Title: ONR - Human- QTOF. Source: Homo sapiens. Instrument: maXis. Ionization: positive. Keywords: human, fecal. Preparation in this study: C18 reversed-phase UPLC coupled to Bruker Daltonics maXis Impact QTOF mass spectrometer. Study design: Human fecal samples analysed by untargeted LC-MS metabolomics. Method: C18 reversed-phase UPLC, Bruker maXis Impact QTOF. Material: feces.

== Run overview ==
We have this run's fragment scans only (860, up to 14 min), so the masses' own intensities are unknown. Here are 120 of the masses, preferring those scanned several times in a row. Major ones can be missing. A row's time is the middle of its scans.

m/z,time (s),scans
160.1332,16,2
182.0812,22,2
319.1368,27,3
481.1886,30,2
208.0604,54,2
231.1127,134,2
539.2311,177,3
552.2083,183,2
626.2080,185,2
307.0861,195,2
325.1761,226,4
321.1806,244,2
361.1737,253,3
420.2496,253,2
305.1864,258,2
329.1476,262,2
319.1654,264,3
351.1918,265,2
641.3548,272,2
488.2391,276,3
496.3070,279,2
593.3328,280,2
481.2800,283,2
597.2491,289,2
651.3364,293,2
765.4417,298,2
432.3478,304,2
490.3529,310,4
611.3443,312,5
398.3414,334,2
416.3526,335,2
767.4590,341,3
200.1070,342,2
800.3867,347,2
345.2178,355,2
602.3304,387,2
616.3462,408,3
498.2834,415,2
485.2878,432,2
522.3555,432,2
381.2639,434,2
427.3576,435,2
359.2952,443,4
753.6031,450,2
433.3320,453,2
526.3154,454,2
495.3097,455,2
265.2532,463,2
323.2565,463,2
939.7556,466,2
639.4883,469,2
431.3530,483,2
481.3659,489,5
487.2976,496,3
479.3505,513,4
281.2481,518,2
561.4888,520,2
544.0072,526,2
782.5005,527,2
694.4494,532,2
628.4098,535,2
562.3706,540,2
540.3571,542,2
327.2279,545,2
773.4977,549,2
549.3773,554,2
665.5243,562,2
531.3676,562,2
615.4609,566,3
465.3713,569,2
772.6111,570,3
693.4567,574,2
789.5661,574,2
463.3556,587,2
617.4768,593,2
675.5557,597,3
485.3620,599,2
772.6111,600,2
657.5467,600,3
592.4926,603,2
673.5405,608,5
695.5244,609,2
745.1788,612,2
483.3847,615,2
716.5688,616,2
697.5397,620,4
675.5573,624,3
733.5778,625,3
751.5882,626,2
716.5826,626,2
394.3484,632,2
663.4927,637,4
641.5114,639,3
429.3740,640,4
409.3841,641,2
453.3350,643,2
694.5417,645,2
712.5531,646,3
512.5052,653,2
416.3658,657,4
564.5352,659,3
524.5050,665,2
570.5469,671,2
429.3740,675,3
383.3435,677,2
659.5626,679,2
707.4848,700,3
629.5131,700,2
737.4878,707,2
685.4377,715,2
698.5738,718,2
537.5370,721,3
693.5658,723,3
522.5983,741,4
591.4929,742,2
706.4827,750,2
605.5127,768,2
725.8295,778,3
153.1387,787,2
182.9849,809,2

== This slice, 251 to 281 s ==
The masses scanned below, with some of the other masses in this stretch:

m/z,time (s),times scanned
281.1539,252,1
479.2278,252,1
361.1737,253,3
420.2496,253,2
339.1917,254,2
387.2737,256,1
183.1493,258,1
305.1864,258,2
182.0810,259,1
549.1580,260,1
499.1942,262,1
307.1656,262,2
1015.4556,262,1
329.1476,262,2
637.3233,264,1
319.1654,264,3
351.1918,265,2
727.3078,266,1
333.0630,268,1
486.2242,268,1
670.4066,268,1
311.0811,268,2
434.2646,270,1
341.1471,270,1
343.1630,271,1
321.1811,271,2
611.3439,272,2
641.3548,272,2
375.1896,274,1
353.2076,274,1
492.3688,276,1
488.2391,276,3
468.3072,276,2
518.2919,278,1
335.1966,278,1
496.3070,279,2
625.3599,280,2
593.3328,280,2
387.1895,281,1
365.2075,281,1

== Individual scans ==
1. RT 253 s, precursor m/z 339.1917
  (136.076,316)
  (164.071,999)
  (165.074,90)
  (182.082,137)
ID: Candidate ion formulas, none certain: C17H27N2O5+, score 0.72. Under C17H27N2O5+: fragments: 182.082 C9H12NO3+, 164.071 C9H10NO2+, 136.076 C8H10NO+.

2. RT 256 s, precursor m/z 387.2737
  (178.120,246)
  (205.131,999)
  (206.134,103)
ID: The ion is C20H36N4NaO2+.
Annotated peaks:
m/z 205.131 C10H18N2NaO+ (loss of C10H18N2O)
m/z 178.120 C9H17NNaO+

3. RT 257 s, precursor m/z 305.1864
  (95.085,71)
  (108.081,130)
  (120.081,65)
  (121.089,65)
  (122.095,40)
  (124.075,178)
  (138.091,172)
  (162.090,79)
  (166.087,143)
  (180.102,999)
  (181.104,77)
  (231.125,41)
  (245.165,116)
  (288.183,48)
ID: The ion is C17H25N2O3+.
Annotated peaks:
m/z 245.165 C15H21N2O+ (loss of C2H4O2)
m/z 180.102 C10H14NO2+ (loss of C7H11NO)
m/z 166.087 C9H12NO2+ (loss of C8H13NO)
m/z 138.091 C8H12NO+ (loss of C9H13NO2)
m/z 124.075 C7H10NO+ (loss of C10H15NO2)
m/z 120.081 C8H10N+ (loss of C9H15NO3)
m/z 108.081 C7H10N+ (loss of C10H15NO3)
m/z 95.085 C7H11+

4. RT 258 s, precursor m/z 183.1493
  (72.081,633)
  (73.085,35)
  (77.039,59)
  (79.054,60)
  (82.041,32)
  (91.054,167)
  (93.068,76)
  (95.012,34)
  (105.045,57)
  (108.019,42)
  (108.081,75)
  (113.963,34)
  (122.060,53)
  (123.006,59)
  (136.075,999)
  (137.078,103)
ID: Ion formula probably C10H19N2O+. The call may need more than this one scan. Much of the strong signal is not assigned to this ion.

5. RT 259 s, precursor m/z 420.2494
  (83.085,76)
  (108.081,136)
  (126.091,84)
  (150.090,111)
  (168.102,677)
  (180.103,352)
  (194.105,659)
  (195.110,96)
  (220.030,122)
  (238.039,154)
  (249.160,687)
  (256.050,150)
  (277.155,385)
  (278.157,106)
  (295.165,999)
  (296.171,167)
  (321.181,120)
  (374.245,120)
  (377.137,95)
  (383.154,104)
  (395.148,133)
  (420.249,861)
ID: Ion formula probably C22H34N3O5+.
Annotated peaks:
m/z 420.249 C22H34N3O5+ precursor
m/z 374.245 C21H32N3O3+ (loss of CH2O2)
m/z 321.181 C17H25N2O4+ (loss of C5H9NO)
m/z 295.165 C15H23N2O4+ (loss of C7H11NO)
m/z 277.155 C15H21N2O3+ (loss of C7H13NO2)
m/z 249.160 C14H21N2O2+ (loss of C8H13NO3)
m/z 194.105 C10H14N2O2+•
m/z 180.103 C10H14NO2+
m/z 168.102 C9H14NO2+
m/z 126.091 C7H12NO+
m/z 108.081 C7H10N+

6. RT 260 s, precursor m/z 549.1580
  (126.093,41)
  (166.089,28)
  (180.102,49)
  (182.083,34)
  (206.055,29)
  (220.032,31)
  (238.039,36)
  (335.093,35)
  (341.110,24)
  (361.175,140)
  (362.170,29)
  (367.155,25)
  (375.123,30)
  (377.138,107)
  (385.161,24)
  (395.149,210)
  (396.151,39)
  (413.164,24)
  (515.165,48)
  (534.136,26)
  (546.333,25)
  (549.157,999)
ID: Ion formula probably C24H30NaO13+. A better scan would help confirm this.

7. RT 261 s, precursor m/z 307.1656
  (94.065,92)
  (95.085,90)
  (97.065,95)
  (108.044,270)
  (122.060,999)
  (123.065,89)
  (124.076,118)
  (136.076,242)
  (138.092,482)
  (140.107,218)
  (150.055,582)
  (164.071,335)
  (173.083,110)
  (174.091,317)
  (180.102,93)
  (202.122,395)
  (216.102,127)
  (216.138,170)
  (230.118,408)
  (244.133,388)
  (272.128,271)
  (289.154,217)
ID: Likely formula C16H22N2O4 ([M+H]+, ion C16H23N2O4+).
Annotated peaks:
m/z 289.154 C16H21N2O3+ (loss of H2O)
m/z 272.128 C16H18NO3+ (loss of H2O + NH3)
m/z 244.133 C15H18NO2+ (loss of CH5NO2)
m/z 230.118 C14H16NO2+ (loss of C2H7NO2)
m/z 216.138 C14H18NO+ (loss of C2H5NO3)
m/z 216.102 C13H14NO2+ (loss of C3H9NO2)
m/z 202.122 C13H16NO+ (loss of C3H7NO3)
m/z 180.102 C10H14NO2+ (loss of C6H9NO2)
m/z 174.091 C11H12NO+ (loss of C5H11NO3)
m/z 164.071 C9H10NO2+ (loss of C7H13NO2)
m/z 150.055 C8H8NO2+ (loss of C8H15NO2)
m/z 140.107 C8H14NO+ (loss of C8H9NO3)
m/z 138.092 C8H12NO+ (loss of C8H11NO3)
m/z 136.076 C8H10NO+ (loss of C8H13NO3)
m/z 124.076 C7H10NO+ (loss of C9H13NO3)
m/z 122.060 C7H8NO+ (loss of C9H15NO3)
m/z 108.044 C6H6NO+ (loss of C10H17NO3)
m/z 97.065 C6H9O+
m/z 95.085 C7H11+
m/z 94.065 C6H8N+

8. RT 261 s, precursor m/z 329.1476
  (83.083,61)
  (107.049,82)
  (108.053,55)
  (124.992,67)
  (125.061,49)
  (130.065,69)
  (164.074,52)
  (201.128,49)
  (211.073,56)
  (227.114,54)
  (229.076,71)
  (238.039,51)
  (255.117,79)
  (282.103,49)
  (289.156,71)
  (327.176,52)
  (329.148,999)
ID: Appears at about the same time as scan 7, and the two masses fit one molecule, C16H22N2O4, as [M+H]+ there and [M+Na]+ here. That would make the ion C16H22N2NaO4+.
Annotated peaks:
m/z 329.148 C16H22N2NaO4+ precursor
m/z 289.156 C16H21N2O3+ (loss of HNaO)
m/z 201.128 C14H17O+ (loss of C2H5N2NaO3)
m/z 130.065 C9H8N+ (loss of C7H14NNaO4)
m/z 125.061 C7H9O2+
m/z 107.049 C7H7O+

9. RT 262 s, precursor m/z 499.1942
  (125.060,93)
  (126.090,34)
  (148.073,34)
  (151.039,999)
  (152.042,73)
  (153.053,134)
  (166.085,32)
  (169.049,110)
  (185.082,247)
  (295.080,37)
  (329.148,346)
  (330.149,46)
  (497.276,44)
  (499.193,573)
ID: Likely formula C25H32O9 ([M+Na]+, ion C25H32NaO9+). Another ion of the same compound would help confirm this.
Annotated peaks:
m/z 499.193 C25H32NaO9+ precursor
m/z 185.082 C9H13O4+
m/z 169.049 C8H9O4+
m/z 153.053 C6H10NaO3+
m/z 151.039 C8H7O3+
m/z 125.060 C7H9O2+

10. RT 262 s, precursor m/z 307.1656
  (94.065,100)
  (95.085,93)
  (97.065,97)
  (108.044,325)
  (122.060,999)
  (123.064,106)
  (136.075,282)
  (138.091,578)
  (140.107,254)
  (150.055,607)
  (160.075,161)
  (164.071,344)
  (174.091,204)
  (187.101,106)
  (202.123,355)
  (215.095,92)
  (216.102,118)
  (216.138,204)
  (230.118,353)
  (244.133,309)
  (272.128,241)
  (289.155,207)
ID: Likely formula C16H22N2O4 ([M+H]+, ion C16H23N2O4+).
Annotated peaks:
m/z 289.155 C16H21N2O3+ (loss of H2O)
m/z 272.128 C16H18NO3+ (loss of H2O + NH3)
m/z 244.133 C15H18NO2+ (loss of CH5NO2)
m/z 230.118 C14H16NO2+ (loss of C2H7NO2)
m/z 216.138 C14H18NO+ (loss of C2H5NO3)
m/z 216.102 C13H14NO2+ (loss of C3H9NO2)
m/z 202.123 C13H16NO+ (loss of C3H7NO3)
m/z 174.091 C11H12NO+ (loss of C5H11NO3)
m/z 164.071 C9H10NO2+ (loss of C7H13NO2)
m/z 160.075 C10H10NO+ (loss of C6H13NO3)
m/z 150.055 C8H8NO2+ (loss of C8H15NO2)
m/z 140.107 C8H14NO+ (loss of C8H9NO3)
m/z 138.091 C8H12NO+ (loss of C8H11NO3)
m/z 136.075 C8H10NO+ (loss of C8H13NO3)
m/z 122.060 C7H8NO+ (loss of C9H15NO3)
m/z 108.044 C6H6NO+ (loss of C10H17NO3)
m/z 97.065 C6H9O+
m/z 95.085 C7H11+
m/z 94.065 C6H8N+

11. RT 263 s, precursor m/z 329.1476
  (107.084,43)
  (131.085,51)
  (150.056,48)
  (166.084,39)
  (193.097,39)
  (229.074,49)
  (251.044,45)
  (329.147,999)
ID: Appears at about the same time as scan 7, and together they fit one molecule, C16H22N2O4, as [M+H]+ there and [M+Na]+ here. That would make the ion C16H22N2NaO4+.
Annotated peaks:
m/z 329.147 C16H22N2NaO4+ precursor
m/z 193.097 C10H13N2O2+ (loss of C6H9NaO2)
m/z 166.084 C7H13NNaO2+ (loss of C9H9NO2)
m/z 150.056 C8H8NO2+ (loss of C8H14NNaO2)
m/z 131.085 C10H11+ (loss of C6H11N2NaO4)

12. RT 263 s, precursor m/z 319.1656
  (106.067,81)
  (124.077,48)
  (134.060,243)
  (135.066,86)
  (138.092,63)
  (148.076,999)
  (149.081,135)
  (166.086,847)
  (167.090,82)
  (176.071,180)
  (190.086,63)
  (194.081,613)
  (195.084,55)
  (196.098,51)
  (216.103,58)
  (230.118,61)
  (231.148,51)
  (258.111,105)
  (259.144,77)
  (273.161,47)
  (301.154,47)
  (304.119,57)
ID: Likely formula C17H22N2O4 ([M+H]+, ion C17H23N2O4+).
Annotated peaks:
m/z 301.154 C17H21N2O3+ (loss of H2O)
m/z 273.161 C16H21N2O2+ (loss of CH2O2)
m/z 259.144 C15H19N2O2+ (loss of C2H4O2)
m/z 230.118 C14H16NO2+ (loss of C3H7NO2)
m/z 216.103 C13H14NO2+ (loss of C4H9NO2)
m/z 194.081 C10H12NO3+ (loss of C7H11NO)
m/z 190.086 C11H12NO2+ (loss of C6H11NO2)
m/z 176.071 C10H10NO2+ (loss of C7H13NO2)
m/z 166.086 C9H12NO2+ (loss of C8H11NO2)
m/z 148.076 C9H10NO+ (loss of C8H13NO3)
m/z 138.092 C8H12NO+ (loss of C9H11NO3)
m/z 135.066 C5H11O4+ (loss of C12H12N2)
m/z 134.060 C8H8NO+ (loss of C9H15NO3)

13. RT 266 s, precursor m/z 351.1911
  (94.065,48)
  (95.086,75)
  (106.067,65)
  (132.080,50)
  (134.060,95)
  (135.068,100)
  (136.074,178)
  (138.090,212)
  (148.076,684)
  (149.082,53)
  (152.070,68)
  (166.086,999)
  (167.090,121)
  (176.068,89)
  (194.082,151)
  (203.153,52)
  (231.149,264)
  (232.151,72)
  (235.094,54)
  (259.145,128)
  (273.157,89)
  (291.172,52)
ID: Ion formula probably C18H27N2O5+.
Annotated peaks:
m/z 291.172 C16H23N2O3+ (loss of C2H4O2)
m/z 259.145 C15H19N2O2+ (loss of C3H8O3)
m/z 231.149 C14H19N2O+ (loss of C4H8O4)
m/z 194.082 C10H12NO3+ (loss of C8H15NO2)
m/z 166.086 C9H12NO2+ (loss of C9H15NO3)
m/z 148.076 C9H10NO+
m/z 135.068 C8H9NO+•
m/z 134.060 C8H8NO+
m/z 132.080 C9H10N+
m/z 95.086 C7H11+
m/z 94.065 C6H8N+

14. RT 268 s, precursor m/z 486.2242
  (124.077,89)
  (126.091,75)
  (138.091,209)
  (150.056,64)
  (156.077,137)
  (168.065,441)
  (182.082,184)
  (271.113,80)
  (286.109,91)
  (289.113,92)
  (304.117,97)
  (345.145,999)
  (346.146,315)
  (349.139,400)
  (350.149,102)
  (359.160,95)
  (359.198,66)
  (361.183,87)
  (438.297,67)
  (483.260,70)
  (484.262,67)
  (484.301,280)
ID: Fragments with one fitting formula: 156.077 C6H10N3O2+, 138.091 C8H12NO+, 126.091 C7H12NO+. Candidate ion formulas, none certain: C25H32N3O7+, score 0.29.

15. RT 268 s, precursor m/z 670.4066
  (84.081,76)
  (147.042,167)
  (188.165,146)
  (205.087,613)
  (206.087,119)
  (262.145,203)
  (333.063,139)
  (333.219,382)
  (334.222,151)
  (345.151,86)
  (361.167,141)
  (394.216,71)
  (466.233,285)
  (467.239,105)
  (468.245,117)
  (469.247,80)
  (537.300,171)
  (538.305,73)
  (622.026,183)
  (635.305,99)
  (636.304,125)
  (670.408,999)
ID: Fragments with one fitting formula: 84.081 C5H10N+. Candidate ion formulas, none certain: C37H56N3O8+, score 0.22.

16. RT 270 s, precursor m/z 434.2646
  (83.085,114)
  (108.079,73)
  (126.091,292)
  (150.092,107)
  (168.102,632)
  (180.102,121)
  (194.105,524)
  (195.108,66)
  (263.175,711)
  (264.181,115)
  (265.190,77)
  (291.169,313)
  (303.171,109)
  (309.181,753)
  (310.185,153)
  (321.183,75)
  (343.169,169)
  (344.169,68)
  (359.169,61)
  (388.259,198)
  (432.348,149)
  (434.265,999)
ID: The ion is C23H36N3O5+.
Annotated peaks:
m/z 434.265 C23H36N3O5+ precursor
m/z 388.259 C22H34N3O3+ (loss of CH2O2)
m/z 321.183 C17H25N2O4+ (loss of C6H11NO)
m/z 309.181 C16H25N2O4+ (loss of C7H11NO)
m/z 303.171 C17H23N2O3+ (loss of C6H13NO2)
m/z 291.169 C16H23N2O3+ (loss of C7H13NO2)
m/z 263.175 C15H23N2O2+ (loss of C8H13NO3)
m/z 194.105 C10H14N2O2+•
m/z 180.102 C10H14NO2+
m/z 168.102 C9H14NO2+
m/z 150.092 C9H12NO+
m/z 126.091 C7H12NO+
m/z 83.085 C6H11+

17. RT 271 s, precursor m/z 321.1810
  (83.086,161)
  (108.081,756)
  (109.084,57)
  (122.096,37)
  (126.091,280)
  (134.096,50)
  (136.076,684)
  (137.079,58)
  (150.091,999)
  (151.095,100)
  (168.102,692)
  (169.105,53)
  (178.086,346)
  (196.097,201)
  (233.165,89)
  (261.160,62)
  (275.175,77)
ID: The ion is C17H25N2O4+.
Annotated peaks:
m/z 275.175 C16H23N2O2+ (loss of CH2O2)
m/z 261.160 C15H21N2O2+ (loss of C2H4O2)
m/z 233.165 C14H21N2O+ (loss of C3H4O3)
m/z 196.097 C10H14NO3+ (loss of C7H11NO)
m/z 178.086 C10H12NO2+ (loss of C7H13NO2)
m/z 168.102 C9H14NO2+ (loss of C8H11NO2)
m/z 150.091 C9H12NO+ (loss of C8H13NO3)
m/z 136.076 C8H10NO+ (loss of C9H15NO3)
m/z 134.096 C9H12N+ (loss of C8H13NO4)
m/z 126.091 C7H12NO+ (loss of C10H13NO3)
m/z 108.081 C7H10N+
m/z 83.086 C6H11+

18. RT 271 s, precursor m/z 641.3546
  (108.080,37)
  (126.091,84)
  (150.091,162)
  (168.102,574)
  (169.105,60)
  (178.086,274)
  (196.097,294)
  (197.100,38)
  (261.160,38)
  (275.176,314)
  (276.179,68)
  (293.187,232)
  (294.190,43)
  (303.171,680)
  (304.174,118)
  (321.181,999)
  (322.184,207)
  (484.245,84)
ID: Ion formula probably C34H49N4O8+. Another ion of the same compound would help confirm this.
Annotated peaks:
m/z 484.245 C26H34N3O6+ (loss of C8H15NO2)
m/z 321.181 C17H25N2O4+
m/z 303.171 C17H23N2O3+
m/z 293.187 C16H25N2O3+
m/z 275.176 C16H23N2O2+
m/z 196.097 C10H14NO3+
m/z 178.086 C10H12NO2+
m/z 168.102 C9H14NO2+
m/z 150.091 C9H12NO+
m/z 126.091 C7H12NO+

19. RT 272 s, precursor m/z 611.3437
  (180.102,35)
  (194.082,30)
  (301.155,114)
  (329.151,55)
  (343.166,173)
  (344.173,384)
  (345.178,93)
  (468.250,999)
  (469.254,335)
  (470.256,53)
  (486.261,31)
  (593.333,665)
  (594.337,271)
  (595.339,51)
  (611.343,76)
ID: Likely formula C33H46N4O7 ([M+H]+, ion C33H47N4O7+).
Annotated peaks:
m/z 611.343 C33H47N4O7+ precursor
m/z 593.333 C33H45N4O6+ (loss of H2O)
m/z 468.250 C26H34N3O5+ (loss of C7H13NO2)
m/z 344.173 C19H24N2O4+•
m/z 343.166 C19H23N2O4+
m/z 329.151 C18H21N2O4+
m/z 301.155 C17H21N2O3+
Candidates for C33H46N4O7 [M+H]+, with the chance of each:
CCC1C(C=C2NC(Cc3[nH]c(CC4NC(=O)C(C(C)O)=C4C)c(C)c3CCC(=O)O)=C(CCC(=O)O)C2C)NC(=O)C1C, p=6%
CC=C1C(O)NC(Cc2[nH]c(C=c3[nH]c(=C(O)C4NC(=O)C(C)C4CC)c(C)c3CCC(=O)O)c(CCC(=O)O)c2C)C1C, p=6%
something else, p=88%

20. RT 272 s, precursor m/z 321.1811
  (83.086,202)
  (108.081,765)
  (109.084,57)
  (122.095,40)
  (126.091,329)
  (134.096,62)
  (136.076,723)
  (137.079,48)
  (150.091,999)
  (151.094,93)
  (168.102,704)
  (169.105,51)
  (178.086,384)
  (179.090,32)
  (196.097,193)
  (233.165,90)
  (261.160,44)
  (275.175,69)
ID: The ion is C17H25N2O4+.
Annotated peaks:
m/z 275.175 C16H23N2O2+ (loss of CH2O2)
m/z 261.160 C15H21N2O2+ (loss of C2H4O2)
m/z 233.165 C14H21N2O+ (loss of C3H4O3)
m/z 196.097 C10H14NO3+ (loss of C7H11NO)
m/z 178.086 C10H12NO2+ (loss of C7H13NO2)
m/z 168.102 C9H14NO2+ (loss of C8H11NO2)
m/z 150.091 C9H12NO+ (loss of C8H13NO3)
m/z 136.076 C8H10NO+ (loss of C9H15NO3)
m/z 134.096 C9H12N+ (loss of C8H13NO4)
m/z 126.091 C7H12NO+ (loss of C10H13NO3)
m/z 108.081 C7H10N+
m/z 83.086 C6H11+

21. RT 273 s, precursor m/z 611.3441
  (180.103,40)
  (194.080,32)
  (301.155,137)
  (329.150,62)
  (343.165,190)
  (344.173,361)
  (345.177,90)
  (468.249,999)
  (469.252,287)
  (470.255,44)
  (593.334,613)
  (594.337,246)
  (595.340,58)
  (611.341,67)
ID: Likely formula C33H46N4O7 ([M+H]+, ion C33H47N4O7+). Likely class: Tetrapyrroles and derivatives.
Annotated peaks:
m/z 593.334 C33H45N4O6+ (loss of H2O)
m/z 468.249 C26H34N3O5+ (loss of C7H13NO2)
m/z 344.173 C19H24N2O4+•
m/z 343.165 C19H23N2O4+
m/z 329.150 C18H21N2O4+
m/z 301.155 C17H21N2O3+
m/z 180.103 C10H14NO2+
Candidates for C33H46N4O7 [M+H]+, with the chance of each:
CCC1C(C=C2NC(Cc3[nH]c(CC4NC(=O)C(C(C)O)=C4C)c(C)c3CCC(=O)O)=C(CCC(=O)O)C2C)NC(=O)C1C, p=6%
CC=C1C(O)NC(Cc2[nH]c(C=c3[nH]c(=C(O)C4NC(=O)C(C)C4CC)c(C)c3CCC(=O)O)c(CCC(=O)O)c2C)C1C, p=6%
something else, p=88%

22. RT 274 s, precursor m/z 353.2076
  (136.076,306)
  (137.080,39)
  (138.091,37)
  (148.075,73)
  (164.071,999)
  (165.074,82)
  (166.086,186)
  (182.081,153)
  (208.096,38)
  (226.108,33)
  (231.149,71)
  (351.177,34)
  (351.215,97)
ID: Candidate ion formulas, none certain: C18H29N2O5+, score 0.57. The first would be C18H28N2O5 as [M+H]+. Under C18H29N2O5+: assigned product ions: 231.149 C14H19N2O+, 182.081 C9H12NO3+, 166.086 C9H12NO2+, 164.071 C9H10NO2+, 148.075 C9H10NO+, 136.076 C8H10NO+.

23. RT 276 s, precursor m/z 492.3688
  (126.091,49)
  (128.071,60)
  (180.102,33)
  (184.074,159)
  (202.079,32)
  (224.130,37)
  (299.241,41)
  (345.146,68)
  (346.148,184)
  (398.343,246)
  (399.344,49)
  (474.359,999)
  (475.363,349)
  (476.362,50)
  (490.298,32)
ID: Likely formula C29H49NO5 ([M+H]+, ion C29H50NO5+). Likely class: Steroids and steroid derivatives. A better scan would help confirm this.
Annotated peaks:
m/z 474.359 C29H48NO4+ (loss of H2O)
m/z 398.343 C27H44NO+ (loss of C2H6O4)
m/z 128.071 C6H10NO2+
m/z 126.091 C7H12NO+

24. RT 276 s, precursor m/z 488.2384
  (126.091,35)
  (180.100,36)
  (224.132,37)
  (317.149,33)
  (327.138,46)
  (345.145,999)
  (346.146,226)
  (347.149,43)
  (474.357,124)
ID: The ion is C25H34N3O7+.
Annotated peaks:
m/z 345.145 C18H21N2O5+ (loss of C7H13NO2)
m/z 327.138 C23H19O2+

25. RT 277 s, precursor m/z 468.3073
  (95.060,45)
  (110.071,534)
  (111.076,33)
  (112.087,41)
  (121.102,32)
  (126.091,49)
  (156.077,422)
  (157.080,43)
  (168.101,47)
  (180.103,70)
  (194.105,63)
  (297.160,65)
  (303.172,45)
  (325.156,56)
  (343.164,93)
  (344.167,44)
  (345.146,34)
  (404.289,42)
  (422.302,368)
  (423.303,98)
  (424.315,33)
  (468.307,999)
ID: Likely formula C24H41N3O6 ([M+H]+, ion C24H42N3O6+).
Annotated peaks:
m/z 468.307 C24H42N3O6+ precursor
m/z 422.302 C23H40N3O4+ (loss of CH2O2)
m/z 194.105 C10H14N2O2+•
m/z 180.103 C10H14NO2+
m/z 168.101 C9H14NO2+
m/z 156.077 C6H10N3O2+
m/z 126.091 C7H12NO+
m/z 121.102 C9H13+
m/z 112.087 C5H10N3+
m/z 110.071 C5H8N3+
m/z 95.060 C5H7N2+

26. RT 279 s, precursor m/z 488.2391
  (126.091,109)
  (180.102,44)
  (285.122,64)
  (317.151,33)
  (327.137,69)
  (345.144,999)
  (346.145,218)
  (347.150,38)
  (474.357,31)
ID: The ion is C25H34N3O7+.
Annotated peaks:
m/z 345.144 C18H21N2O5+ (loss of C7H13NO2)
m/z 285.122 C16H17N2O3+
m/z 180.102 C10H14NO2+
m/z 126.091 C7H12NO+

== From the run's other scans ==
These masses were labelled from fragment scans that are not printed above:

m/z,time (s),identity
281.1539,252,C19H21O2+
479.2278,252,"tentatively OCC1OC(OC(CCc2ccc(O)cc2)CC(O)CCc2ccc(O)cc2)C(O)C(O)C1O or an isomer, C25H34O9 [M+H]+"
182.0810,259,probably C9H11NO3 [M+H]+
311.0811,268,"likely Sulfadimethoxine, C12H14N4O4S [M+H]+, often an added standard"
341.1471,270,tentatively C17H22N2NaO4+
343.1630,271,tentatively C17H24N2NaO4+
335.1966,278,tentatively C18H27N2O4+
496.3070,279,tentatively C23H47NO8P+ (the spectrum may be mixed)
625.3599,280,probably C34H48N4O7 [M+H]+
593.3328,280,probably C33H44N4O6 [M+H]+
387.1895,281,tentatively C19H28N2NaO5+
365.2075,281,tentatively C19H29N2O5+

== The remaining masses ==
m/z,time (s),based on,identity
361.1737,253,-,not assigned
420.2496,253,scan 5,tentatively C22H34N3O5+
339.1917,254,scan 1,not assigned
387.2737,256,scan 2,C20H36N4NaO2+
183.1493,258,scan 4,tentatively C10H19N2O+ (the spectrum may be mixed)
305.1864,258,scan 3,C17H25N2O3+
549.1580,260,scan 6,tentatively C24H30NaO13+
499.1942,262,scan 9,probably C25H32O9 [M+Na]+
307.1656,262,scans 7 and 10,probably C16H22N2O4 [M+H]+
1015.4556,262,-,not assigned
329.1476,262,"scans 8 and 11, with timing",probably [M+Na]+ of the molecule that gives 307.1656 (C16H22N2O4)
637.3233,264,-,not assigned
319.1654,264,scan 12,probably C17H22N2O4 [M+H]+
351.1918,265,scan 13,tentatively C18H27N2O5+
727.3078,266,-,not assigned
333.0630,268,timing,"probably [M+Na]+ of the molecule that gives 311.0811 (likely Sulfadimethoxine), often an added standard"
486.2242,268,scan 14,not assigned
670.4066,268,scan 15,not assigned
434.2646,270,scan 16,C23H36N3O5+
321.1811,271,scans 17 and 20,C17H25N2O4+
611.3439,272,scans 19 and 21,probably C33H46N4O7 [M+H]+
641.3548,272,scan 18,tentatively C34H49N4O8+
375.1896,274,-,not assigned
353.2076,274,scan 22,not assigned
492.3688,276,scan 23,probably C29H49NO5 [M+H]+
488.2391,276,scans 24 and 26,C25H34N3O7+
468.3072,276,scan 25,probably C24H41N3O6 [M+H]+
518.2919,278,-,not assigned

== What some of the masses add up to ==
- At 262 s, 2 masses probably come from one molecule, C16H22N2O4: 307.1656 [M+H]+ and 329.1476 [M+Na]+.
- At 268 s, 2 masses probably come from one molecule, likely Sulfadimethoxine (C12H14N4O4S), often an added standard: 311.0811 [M+H]+ and 333.0630 [M+Na]+.